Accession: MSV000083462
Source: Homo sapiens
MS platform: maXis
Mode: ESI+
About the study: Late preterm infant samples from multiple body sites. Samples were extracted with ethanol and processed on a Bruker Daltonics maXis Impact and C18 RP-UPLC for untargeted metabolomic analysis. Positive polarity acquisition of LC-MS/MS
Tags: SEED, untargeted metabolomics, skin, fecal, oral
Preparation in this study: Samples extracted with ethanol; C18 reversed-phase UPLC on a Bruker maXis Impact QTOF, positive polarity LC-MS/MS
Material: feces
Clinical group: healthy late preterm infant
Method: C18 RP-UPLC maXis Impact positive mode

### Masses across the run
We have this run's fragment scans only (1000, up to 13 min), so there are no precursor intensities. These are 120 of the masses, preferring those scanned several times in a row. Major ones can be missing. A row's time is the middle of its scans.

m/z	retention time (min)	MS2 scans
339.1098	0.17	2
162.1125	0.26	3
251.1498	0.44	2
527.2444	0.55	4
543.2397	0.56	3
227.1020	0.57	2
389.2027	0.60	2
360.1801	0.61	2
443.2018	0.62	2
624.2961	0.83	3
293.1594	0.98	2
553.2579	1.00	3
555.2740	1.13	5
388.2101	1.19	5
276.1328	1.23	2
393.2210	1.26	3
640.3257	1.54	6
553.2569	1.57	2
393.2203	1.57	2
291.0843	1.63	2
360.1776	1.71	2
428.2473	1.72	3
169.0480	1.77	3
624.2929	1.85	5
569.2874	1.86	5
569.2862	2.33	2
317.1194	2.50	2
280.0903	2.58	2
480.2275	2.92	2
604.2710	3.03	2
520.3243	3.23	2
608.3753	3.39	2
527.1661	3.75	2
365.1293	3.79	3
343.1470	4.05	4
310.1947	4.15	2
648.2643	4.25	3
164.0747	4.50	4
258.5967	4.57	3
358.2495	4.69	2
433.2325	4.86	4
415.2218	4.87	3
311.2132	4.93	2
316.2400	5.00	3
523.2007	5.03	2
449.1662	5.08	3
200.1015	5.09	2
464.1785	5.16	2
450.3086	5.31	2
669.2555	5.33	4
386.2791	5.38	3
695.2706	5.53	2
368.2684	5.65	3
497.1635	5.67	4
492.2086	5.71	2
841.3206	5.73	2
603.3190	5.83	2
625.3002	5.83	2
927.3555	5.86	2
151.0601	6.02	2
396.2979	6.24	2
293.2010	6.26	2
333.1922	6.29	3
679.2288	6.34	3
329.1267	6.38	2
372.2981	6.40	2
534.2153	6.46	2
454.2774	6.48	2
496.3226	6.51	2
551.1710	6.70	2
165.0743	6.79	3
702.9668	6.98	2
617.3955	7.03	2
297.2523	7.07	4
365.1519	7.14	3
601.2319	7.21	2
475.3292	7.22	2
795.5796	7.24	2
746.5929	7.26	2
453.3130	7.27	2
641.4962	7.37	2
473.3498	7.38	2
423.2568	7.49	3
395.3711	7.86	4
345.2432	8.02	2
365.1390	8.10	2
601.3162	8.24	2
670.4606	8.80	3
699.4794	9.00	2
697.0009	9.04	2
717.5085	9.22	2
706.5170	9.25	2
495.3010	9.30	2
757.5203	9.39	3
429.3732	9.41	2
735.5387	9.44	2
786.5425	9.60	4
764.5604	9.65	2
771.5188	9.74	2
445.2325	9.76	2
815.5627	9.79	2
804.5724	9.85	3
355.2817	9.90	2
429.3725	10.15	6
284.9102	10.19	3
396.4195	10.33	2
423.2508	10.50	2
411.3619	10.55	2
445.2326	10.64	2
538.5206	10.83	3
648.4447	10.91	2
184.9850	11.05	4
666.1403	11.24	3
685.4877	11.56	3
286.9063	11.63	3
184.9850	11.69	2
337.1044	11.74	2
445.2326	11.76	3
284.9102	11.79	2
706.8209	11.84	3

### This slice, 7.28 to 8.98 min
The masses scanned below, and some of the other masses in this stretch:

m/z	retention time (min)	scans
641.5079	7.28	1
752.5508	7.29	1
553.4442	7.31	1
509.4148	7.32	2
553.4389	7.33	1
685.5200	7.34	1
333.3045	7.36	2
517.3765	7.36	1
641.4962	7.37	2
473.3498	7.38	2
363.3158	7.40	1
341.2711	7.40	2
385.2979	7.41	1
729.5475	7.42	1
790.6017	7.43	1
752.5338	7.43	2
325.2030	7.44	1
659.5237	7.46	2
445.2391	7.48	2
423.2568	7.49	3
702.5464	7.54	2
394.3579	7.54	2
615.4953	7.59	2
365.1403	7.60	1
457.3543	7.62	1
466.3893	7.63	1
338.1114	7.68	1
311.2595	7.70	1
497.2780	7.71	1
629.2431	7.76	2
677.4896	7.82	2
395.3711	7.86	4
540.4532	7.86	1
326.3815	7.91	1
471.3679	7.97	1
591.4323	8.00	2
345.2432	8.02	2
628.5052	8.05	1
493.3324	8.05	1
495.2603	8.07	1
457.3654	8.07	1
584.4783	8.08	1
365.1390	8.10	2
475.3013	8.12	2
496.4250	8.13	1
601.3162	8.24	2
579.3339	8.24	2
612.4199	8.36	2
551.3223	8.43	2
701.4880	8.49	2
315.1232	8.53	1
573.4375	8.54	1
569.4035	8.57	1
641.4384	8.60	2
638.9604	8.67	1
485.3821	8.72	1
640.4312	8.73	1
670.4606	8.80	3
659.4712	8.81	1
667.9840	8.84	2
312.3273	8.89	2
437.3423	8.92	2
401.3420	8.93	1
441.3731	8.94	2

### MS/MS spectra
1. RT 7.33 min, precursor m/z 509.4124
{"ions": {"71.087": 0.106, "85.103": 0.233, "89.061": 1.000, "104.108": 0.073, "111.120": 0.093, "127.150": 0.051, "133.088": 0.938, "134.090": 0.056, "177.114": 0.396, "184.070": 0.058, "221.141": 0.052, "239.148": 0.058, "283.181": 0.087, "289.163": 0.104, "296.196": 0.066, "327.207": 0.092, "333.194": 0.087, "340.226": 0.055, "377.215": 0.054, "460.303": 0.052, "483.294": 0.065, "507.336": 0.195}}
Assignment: Tentative composition C27H57O8+.
Possible structures for C27H56O8 [M+H]+ (probability):
0.21 CCCCCCCCCCCCCOCCOCCOCCOCCOCCOCCOCCO
0.04 CC(C)CCCCCCCCCCOCCOCCOCCOCCOCCOCCOCCO
0.75 something else
Peaks:
71.087 = C5H11+
127.150 = C9H19+
239.148 = C10H23O6+

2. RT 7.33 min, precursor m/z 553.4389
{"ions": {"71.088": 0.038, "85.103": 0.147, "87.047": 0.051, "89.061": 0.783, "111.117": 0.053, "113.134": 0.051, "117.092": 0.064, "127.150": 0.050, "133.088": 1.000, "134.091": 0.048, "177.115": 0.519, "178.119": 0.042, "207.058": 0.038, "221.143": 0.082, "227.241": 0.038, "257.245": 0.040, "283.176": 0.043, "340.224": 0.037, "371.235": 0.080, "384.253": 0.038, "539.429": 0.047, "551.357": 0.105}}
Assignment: Tentative composition C28H61N2O8+. This ion alone may not settle the call.
Peaks:
111.117 = C8H15+
113.134 = C8H17+
117.092 = C6H13O2+
127.150 = C9H19+
257.245 = C16H33O2+
283.176 = C12H27O7+
539.429 = C27H59N2O8+ (loss of CH2)

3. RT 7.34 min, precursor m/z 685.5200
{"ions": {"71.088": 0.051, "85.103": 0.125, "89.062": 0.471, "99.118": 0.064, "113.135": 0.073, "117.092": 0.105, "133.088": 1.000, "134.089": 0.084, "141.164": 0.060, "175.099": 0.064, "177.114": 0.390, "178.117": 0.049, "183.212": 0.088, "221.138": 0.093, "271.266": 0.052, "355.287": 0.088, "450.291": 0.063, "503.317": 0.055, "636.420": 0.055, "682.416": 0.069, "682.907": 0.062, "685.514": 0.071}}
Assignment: Ion C35H73O12+, likely [M+H]+ of C35H72O12; structure open.
Possible structures for C35H72O12 [M+H]+ (probability):
0.42 CCCCCCCCCCCCCOCCOCCOCCOCCOCCOCCOCCOCCOCCOCCOCCO
0.05 CC(C)CCCCCCCCCCOCCOCCOCCOCCOCCOCCOCCOCCOCCOCCOCCO
0.53 something else
Peaks:
85.103 = C6H13+
89.062 = C4H9O2+
99.118 = C7H15+
117.092 = C6H13O2+
133.088 = C6H13O3+
141.164 = C10H21+
177.114 = C8H17O4+
183.212 = C13H27+
221.138 = C10H21O5+
271.266 = C17H35O2+
355.287 = C21H39O4+
685.514 = C35H73O12+ precursor

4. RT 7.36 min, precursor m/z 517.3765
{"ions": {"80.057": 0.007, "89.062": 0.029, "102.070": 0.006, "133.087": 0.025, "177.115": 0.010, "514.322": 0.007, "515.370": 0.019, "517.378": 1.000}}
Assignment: [M+Na]+ of C26H54O8; a weak lead is Dodecylheptaglycol, CCCCCCCCCCCCOCCOCCOCCOCCOCCOCCOCCO or something close to it. This ion alone may not settle the call.
Peaks:
89.062 = C4H9O2+
133.087 = C6H13O3+

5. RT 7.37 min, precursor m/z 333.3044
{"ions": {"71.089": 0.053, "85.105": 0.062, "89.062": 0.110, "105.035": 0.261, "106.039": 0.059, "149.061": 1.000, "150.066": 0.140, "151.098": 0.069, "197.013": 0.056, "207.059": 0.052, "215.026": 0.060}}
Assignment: Composition C19H41O4+; not identified further. A better scan would help confirm this. Some main peaks are unassigned, so the spectrum may be mixed.

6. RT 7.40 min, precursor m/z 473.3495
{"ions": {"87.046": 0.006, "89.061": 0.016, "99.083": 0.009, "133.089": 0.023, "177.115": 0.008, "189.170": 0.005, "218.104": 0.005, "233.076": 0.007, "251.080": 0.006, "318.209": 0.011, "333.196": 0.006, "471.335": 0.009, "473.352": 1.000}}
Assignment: Fragments with one fitting formula: 89.061 C4H9O2+, 87.046 C4H7O2+. Commonly read as 89.061 (polyethylene glycol unit), though other structures fit.

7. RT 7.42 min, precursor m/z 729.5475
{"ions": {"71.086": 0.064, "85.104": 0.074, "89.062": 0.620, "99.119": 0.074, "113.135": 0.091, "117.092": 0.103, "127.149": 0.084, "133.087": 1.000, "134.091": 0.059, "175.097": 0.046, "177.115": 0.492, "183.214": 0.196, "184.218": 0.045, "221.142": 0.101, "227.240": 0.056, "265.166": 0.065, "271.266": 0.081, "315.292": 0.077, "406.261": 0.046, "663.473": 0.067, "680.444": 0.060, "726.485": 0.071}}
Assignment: Fragments with one fitting formula: 127.149 C9H19+, 89.062 C4H9O2+, 71.086 C5H11+. Commonly read as 89.062 (polyethylene glycol unit), though other structures fit.

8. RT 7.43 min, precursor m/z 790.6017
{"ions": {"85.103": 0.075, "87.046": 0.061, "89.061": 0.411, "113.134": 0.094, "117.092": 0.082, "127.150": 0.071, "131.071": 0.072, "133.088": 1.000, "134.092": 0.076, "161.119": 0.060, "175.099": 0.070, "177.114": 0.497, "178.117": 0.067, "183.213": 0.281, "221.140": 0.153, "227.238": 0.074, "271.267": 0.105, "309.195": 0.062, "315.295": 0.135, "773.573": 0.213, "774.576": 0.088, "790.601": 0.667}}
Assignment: Neutral losses: NH3 to 773.573. Fragments with one fitting formula: 127.150 C9H19+, 113.134 C8H17+, 89.061 C4H9O2+, 85.103 C6H13+. Commonly read as 89.061 (polyethylene glycol unit), though other structures fit.

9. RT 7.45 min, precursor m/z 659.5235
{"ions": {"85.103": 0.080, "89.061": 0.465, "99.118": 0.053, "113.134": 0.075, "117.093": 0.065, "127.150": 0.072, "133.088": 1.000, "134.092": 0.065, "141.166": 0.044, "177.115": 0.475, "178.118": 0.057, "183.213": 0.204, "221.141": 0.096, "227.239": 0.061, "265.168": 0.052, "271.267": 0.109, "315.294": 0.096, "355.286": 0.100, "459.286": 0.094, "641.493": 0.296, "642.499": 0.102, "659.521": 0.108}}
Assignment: Fragments with one fitting formula: 127.150 C9H19+, 113.134 C8H17+, 99.118 C7H15+, 89.061 C4H9O2+, 85.103 C6H13+. Commonly read as 89.061 (polyethylene glycol unit), though other structures fit.

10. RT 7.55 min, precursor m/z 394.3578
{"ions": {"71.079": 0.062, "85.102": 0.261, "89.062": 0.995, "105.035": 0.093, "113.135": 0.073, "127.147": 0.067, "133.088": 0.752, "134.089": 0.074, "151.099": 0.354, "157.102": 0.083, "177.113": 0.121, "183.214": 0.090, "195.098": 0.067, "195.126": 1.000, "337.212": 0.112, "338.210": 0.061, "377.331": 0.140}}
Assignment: Ion C21H48NO5+, likely [M+NH4]+ of C21H44O5; structure open.

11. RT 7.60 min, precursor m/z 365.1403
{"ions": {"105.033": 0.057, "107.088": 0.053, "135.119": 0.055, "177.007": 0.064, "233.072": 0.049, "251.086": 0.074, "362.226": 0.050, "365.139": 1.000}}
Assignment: Tentative composition C20H22NaO5+. A better scan would help confirm this.

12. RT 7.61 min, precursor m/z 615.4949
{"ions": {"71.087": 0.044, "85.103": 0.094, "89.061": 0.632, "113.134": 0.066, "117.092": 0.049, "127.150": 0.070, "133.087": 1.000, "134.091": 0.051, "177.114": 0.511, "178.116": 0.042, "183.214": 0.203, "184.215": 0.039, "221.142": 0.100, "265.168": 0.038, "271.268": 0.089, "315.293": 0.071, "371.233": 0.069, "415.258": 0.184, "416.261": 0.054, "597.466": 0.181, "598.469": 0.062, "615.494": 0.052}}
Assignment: Fragments with one fitting formula: 127.150 C9H19+, 113.134 C8H17+, 89.061 C4H9O2+, 85.103 C6H13+. Commonly read as 89.061 (polyethylene glycol unit), though other structures fit. Tentative formulas, best first: C34H67N2O7+, score 0.46.

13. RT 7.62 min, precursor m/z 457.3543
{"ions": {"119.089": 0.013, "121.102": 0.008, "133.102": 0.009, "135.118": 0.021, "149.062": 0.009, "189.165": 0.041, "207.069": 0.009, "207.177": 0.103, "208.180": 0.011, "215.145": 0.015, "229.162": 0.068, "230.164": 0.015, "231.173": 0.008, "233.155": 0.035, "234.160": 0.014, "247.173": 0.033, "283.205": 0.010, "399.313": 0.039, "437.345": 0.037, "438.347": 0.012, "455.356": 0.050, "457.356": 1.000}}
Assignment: Tentative composition C24H50NaO6+. This ion alone may not settle the call.

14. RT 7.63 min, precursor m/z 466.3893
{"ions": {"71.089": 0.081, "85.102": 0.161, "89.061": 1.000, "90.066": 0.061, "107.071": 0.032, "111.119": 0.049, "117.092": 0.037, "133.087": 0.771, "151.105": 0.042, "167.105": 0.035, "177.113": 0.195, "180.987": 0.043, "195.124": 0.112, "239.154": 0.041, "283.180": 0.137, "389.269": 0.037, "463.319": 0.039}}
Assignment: Fragments with one fitting formula: 89.061 C4H9O2+, 85.102 C6H13+. Commonly read as 89.061 (polyethylene glycol unit), though other structures fit.

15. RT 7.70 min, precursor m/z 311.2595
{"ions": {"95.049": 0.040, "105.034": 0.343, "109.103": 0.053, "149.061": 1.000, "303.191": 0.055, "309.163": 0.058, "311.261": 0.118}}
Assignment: Tentative formulas, best first: C19H35O3+, score 0.74. Under C19H35O3+: peaks explained: 109.103 C8H13+, 105.034 C7H5O+, 95.049 C6H7O+.

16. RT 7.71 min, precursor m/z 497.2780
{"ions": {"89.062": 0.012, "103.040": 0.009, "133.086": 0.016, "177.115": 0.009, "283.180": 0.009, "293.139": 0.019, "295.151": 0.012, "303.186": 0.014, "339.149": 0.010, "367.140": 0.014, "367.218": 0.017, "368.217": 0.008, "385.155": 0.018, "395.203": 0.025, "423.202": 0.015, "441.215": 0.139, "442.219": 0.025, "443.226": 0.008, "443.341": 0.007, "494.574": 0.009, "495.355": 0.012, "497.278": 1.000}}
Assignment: Tentative composition C24H42NaO9+. A better scan would help confirm this.
Peaks:
103.040 = C4H7O3+
133.086 = C6H13O3+
293.139 = C14H22NaO5+
367.140 = C16H24NaO8+
423.202 = C20H32NaO8+ (loss of C4H10O)
441.215 = C20H34NaO9+ (loss of C4H8)
497.278 = C24H42NaO9+ precursor

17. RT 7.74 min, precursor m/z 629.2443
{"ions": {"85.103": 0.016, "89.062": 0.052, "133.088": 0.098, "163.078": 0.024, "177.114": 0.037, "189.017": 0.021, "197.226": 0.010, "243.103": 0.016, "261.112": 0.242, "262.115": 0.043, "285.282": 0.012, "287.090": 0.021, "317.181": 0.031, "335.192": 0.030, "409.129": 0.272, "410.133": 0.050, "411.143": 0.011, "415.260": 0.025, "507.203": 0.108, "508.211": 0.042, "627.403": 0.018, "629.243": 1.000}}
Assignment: Tentative composition C36H37O10+. This ion alone may not settle the call.
Peaks:
243.103 = C15H15O3+
261.112 = C15H17O4+
287.090 = C16H15O5+
409.129 = C23H21O7+
507.203 = C29H31O8+
629.243 = C36H37O10+ precursor

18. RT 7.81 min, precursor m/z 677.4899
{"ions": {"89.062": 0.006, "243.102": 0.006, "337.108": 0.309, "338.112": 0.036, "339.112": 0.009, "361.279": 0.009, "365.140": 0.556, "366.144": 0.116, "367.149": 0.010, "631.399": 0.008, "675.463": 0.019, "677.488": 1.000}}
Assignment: Tentative composition C34H70NaO11+. This ion alone may not settle the call.

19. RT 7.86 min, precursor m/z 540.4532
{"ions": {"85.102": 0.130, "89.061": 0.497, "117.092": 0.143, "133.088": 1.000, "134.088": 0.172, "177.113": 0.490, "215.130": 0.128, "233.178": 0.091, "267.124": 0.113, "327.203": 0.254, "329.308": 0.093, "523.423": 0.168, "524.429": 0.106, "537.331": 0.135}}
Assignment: [M+NH4]+ of C28H58O8; a weak lead is CCCCCCCCCCCCCCOCCOCCOCCOCCOCCOCCOCCO or something close to it. A better scan would help confirm this.
Peaks:
85.102 = C6H13+
117.092 = C6H13O2+
327.203 = C14H31O8+
523.423 = C28H59O8+ (loss of NH3)

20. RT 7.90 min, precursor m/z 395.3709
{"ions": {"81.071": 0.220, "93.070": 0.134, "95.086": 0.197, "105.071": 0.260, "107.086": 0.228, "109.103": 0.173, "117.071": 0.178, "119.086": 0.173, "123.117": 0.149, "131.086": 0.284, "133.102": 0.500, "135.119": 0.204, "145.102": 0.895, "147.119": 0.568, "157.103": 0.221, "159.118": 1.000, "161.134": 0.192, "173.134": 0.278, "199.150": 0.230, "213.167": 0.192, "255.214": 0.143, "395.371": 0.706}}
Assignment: Ion C29H47+, likely [M+H-2H2O]+ of C29H50O2; structure open.
Peaks:
81.071 = C6H9+
93.070 = C7H9+
95.086 = C7H11+
105.071 = C8H9+
107.086 = C8H11+
109.103 = C8H13+
117.071 = C9H9+
119.086 = C9H11+
123.117 = C9H15+
131.086 = C10H11+
133.102 = C10H13+
135.119 = C10H15+
145.102 = C11H13+
147.119 = C11H15+
157.103 = C12H13+
159.118 = C12H15+
161.134 = C12H17+
173.134 = C13H17+
199.150 = C15H19+
213.167 = C16H21+
255.214 = C19H27+
395.371 = C29H47+ precursor

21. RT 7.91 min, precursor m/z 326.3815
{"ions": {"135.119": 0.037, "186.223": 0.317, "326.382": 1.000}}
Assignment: [M]+ of C22H48N; a weak lead is Didecyl-dimethylammonium, CCCCCCCCCC[N+](C)(C)CCCCCCCCCC or something close to it. Class: Organonitrogen compounds. A better scan would help confirm this.
Peaks:
186.223 = C12H28N+
326.382 = C22H48N+ precursor

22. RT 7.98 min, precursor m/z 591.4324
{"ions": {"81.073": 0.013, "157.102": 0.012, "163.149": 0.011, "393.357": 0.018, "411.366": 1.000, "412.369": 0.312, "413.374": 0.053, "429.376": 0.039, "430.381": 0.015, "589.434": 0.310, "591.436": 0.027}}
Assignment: Tentative composition C35H59O7+. A better scan would help confirm this.
Possible structures for C35H58O7 [M+H]+ (probability):
0.18 CCC(CCC(C)C1CCC2C3C(=O)C=C4CC(OC5OC(CO)C(O)C(O)C5O)CCC4(C)C3CCC12C)C(C)C
0.82 something else
Peaks:
411.366 = C29H47O+

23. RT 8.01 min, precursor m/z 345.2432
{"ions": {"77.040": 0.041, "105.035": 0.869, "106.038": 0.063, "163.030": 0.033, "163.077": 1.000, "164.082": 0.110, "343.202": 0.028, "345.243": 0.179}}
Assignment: Tentative composition C22H33O3+.
Peaks:
77.040 = C6H5+
105.035 = C7H5O+
163.077 = C10H11O2+
345.243 = C22H33O3+ precursor

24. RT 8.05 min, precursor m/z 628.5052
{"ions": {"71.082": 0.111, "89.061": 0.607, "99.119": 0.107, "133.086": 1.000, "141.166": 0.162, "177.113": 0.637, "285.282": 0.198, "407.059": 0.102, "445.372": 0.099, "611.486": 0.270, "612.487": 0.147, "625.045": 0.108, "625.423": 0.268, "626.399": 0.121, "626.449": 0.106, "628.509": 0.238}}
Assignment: Ion C32H70NO10+, likely [M+NH4]+ of C32H66O10; structure open. A better scan would help confirm this.
Possible structures for C32H66O10 [M+NH4]+ (probability):
0.35 CCCCCCCCCCCCCCOCCOCCOCCOCCOCCOCCOCCOCCOCCO
0.04 CCCCCCCCOCCOCCOCCOCCOCCOCCOCCOCCOCCOCCCCCC
0.04 CCCCCCCOCCOCCOCCOCCOCCOCCOCCOCCOCCOCCCCCCC
0.57 something else
Peaks:
89.061 = C4H9O2+
99.119 = C7H15+
133.086 = C6H13O3+
177.113 = C8H17O4+
285.282 = C18H37O2+

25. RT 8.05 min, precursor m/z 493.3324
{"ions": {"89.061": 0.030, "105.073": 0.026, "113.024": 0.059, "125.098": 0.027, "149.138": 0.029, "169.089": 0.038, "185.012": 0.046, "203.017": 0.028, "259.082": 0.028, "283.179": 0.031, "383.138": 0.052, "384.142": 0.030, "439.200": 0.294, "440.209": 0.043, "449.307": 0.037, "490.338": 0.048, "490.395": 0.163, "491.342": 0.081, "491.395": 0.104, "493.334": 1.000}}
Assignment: Tentative composition C30H46NaO4+. This ion alone may not settle the call.

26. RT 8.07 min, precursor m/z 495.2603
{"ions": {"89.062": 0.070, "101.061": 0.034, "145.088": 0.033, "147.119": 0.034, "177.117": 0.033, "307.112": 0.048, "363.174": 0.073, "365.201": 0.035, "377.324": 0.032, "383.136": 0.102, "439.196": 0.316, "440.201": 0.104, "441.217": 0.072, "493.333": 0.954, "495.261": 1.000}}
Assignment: Tentative composition C30H40O4P+. A better scan would help confirm this.

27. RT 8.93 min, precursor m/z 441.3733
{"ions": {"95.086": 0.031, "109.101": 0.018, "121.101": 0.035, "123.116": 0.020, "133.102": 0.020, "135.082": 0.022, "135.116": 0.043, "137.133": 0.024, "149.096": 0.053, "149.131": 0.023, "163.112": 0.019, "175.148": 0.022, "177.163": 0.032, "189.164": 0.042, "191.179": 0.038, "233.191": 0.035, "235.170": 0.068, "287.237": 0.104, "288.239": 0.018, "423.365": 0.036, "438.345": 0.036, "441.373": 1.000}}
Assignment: Tentative: 11-oxo-alpha-amyrin (C30H48O2, [M+H]+), CC1CCC2(C)CCC3(C)C(=CC(=O)C4C5(C)CCC(O)C(C)(C)C5CCC43C)C2C1C, or a close isomer.
Peaks:
95.086 = C7H11+
109.101 = C8H13+
121.101 = C9H13+
123.116 = C9H15+
133.102 = C10H13+
135.082 = C9H11O+
135.116 = C10H15+
137.133 = C10H17+
149.096 = C10H13O+
149.131 = C11H17+
163.112 = C11H15O+
175.148 = C13H19+
177.163 = C13H21+
189.164 = C14H21+
191.179 = C14H23+
233.191 = C16H25O+
235.170 = C15H23O2+
287.237 = C20H31O+
423.365 = C30H47O+ (loss of H2O)
441.373 = C30H49O2+ precursor

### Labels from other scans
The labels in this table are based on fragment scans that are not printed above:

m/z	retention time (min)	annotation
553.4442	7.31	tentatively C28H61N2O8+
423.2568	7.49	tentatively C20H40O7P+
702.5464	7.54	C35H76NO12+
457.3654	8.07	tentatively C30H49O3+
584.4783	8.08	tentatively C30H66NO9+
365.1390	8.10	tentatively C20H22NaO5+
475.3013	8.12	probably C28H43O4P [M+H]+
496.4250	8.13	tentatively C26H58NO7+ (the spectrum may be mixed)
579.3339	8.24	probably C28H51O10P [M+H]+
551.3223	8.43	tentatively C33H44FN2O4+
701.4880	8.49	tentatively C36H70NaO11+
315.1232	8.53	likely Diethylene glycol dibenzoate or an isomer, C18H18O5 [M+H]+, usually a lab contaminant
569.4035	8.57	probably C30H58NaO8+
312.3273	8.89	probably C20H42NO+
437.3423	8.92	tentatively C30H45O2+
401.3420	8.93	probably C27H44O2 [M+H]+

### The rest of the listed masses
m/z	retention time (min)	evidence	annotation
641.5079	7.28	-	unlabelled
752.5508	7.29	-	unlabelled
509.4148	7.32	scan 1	tentatively C27H57O8+, in a PEG-type series, so probably a contaminant
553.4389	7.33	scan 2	tentatively C28H61N2O8+
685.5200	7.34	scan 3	probably C35H72O12 [M+H]+, in a PEG-type series, so probably a contaminant
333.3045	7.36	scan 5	probably C19H41O4+ (the spectrum may be mixed)
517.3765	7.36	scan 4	tentatively Dodecylheptaglycol or an isomer, C26H54O8 [M+Na]+, usually a lab contaminant
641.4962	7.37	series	likely an ethoxylated polymer, in a series with steps of C2H4O
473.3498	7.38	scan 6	unlabelled
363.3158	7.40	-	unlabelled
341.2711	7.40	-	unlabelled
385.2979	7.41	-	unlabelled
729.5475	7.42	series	likely an ethoxylated polymer, in a series with steps of C2H4O
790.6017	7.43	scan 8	unlabelled
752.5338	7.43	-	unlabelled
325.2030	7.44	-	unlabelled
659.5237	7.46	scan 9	unlabelled
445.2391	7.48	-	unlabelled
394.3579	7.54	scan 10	probably C21H44O5 [M+NH4]+
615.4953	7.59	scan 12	unlabelled
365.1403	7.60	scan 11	tentatively C20H22NaO5+
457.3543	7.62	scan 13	tentatively C24H50NaO6+
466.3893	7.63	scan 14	unlabelled
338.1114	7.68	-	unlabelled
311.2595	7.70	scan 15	unlabelled
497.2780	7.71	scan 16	tentatively C24H42NaO9+
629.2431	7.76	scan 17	tentatively C36H37O10+
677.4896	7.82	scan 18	tentatively C34H70NaO11+
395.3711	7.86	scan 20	probably C29H50O2 [M+H-2H2O]+
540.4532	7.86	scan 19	tentatively CCCCCCCCCCCCCCOCCOCCOCCOCCOCCOCCOCCO or an isomer, C28H58O8 [M+NH4]+, usually a lab contaminant
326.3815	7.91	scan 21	tentatively Didecyl-dimethylammonium or an isomer, C22H48N [M]+, usually a lab contaminant
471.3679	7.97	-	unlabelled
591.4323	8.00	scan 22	tentatively C35H59O7+
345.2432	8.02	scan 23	tentatively C22H33O3+
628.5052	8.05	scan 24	probably C32H66O10 [M+NH4]+
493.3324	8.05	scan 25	tentatively C30H46NaO4+
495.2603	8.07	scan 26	tentatively C30H40O4P+
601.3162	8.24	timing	probably [M+Na]+ of the molecule that gives 579.3339 (C28H51O10P)
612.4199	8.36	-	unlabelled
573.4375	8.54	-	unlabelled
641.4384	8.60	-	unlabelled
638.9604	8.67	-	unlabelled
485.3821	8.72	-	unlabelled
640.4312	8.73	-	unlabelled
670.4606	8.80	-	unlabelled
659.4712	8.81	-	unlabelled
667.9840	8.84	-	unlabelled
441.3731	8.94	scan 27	tentatively 11-oxo-alpha-amyrin or an isomer, C30H48O2 [M+H]+

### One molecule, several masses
- At 8.24 min, 2 masses probably come from one molecule, C28H51O10P: 579.3339 [M+H]+ and 601.3162 [M+Na]+.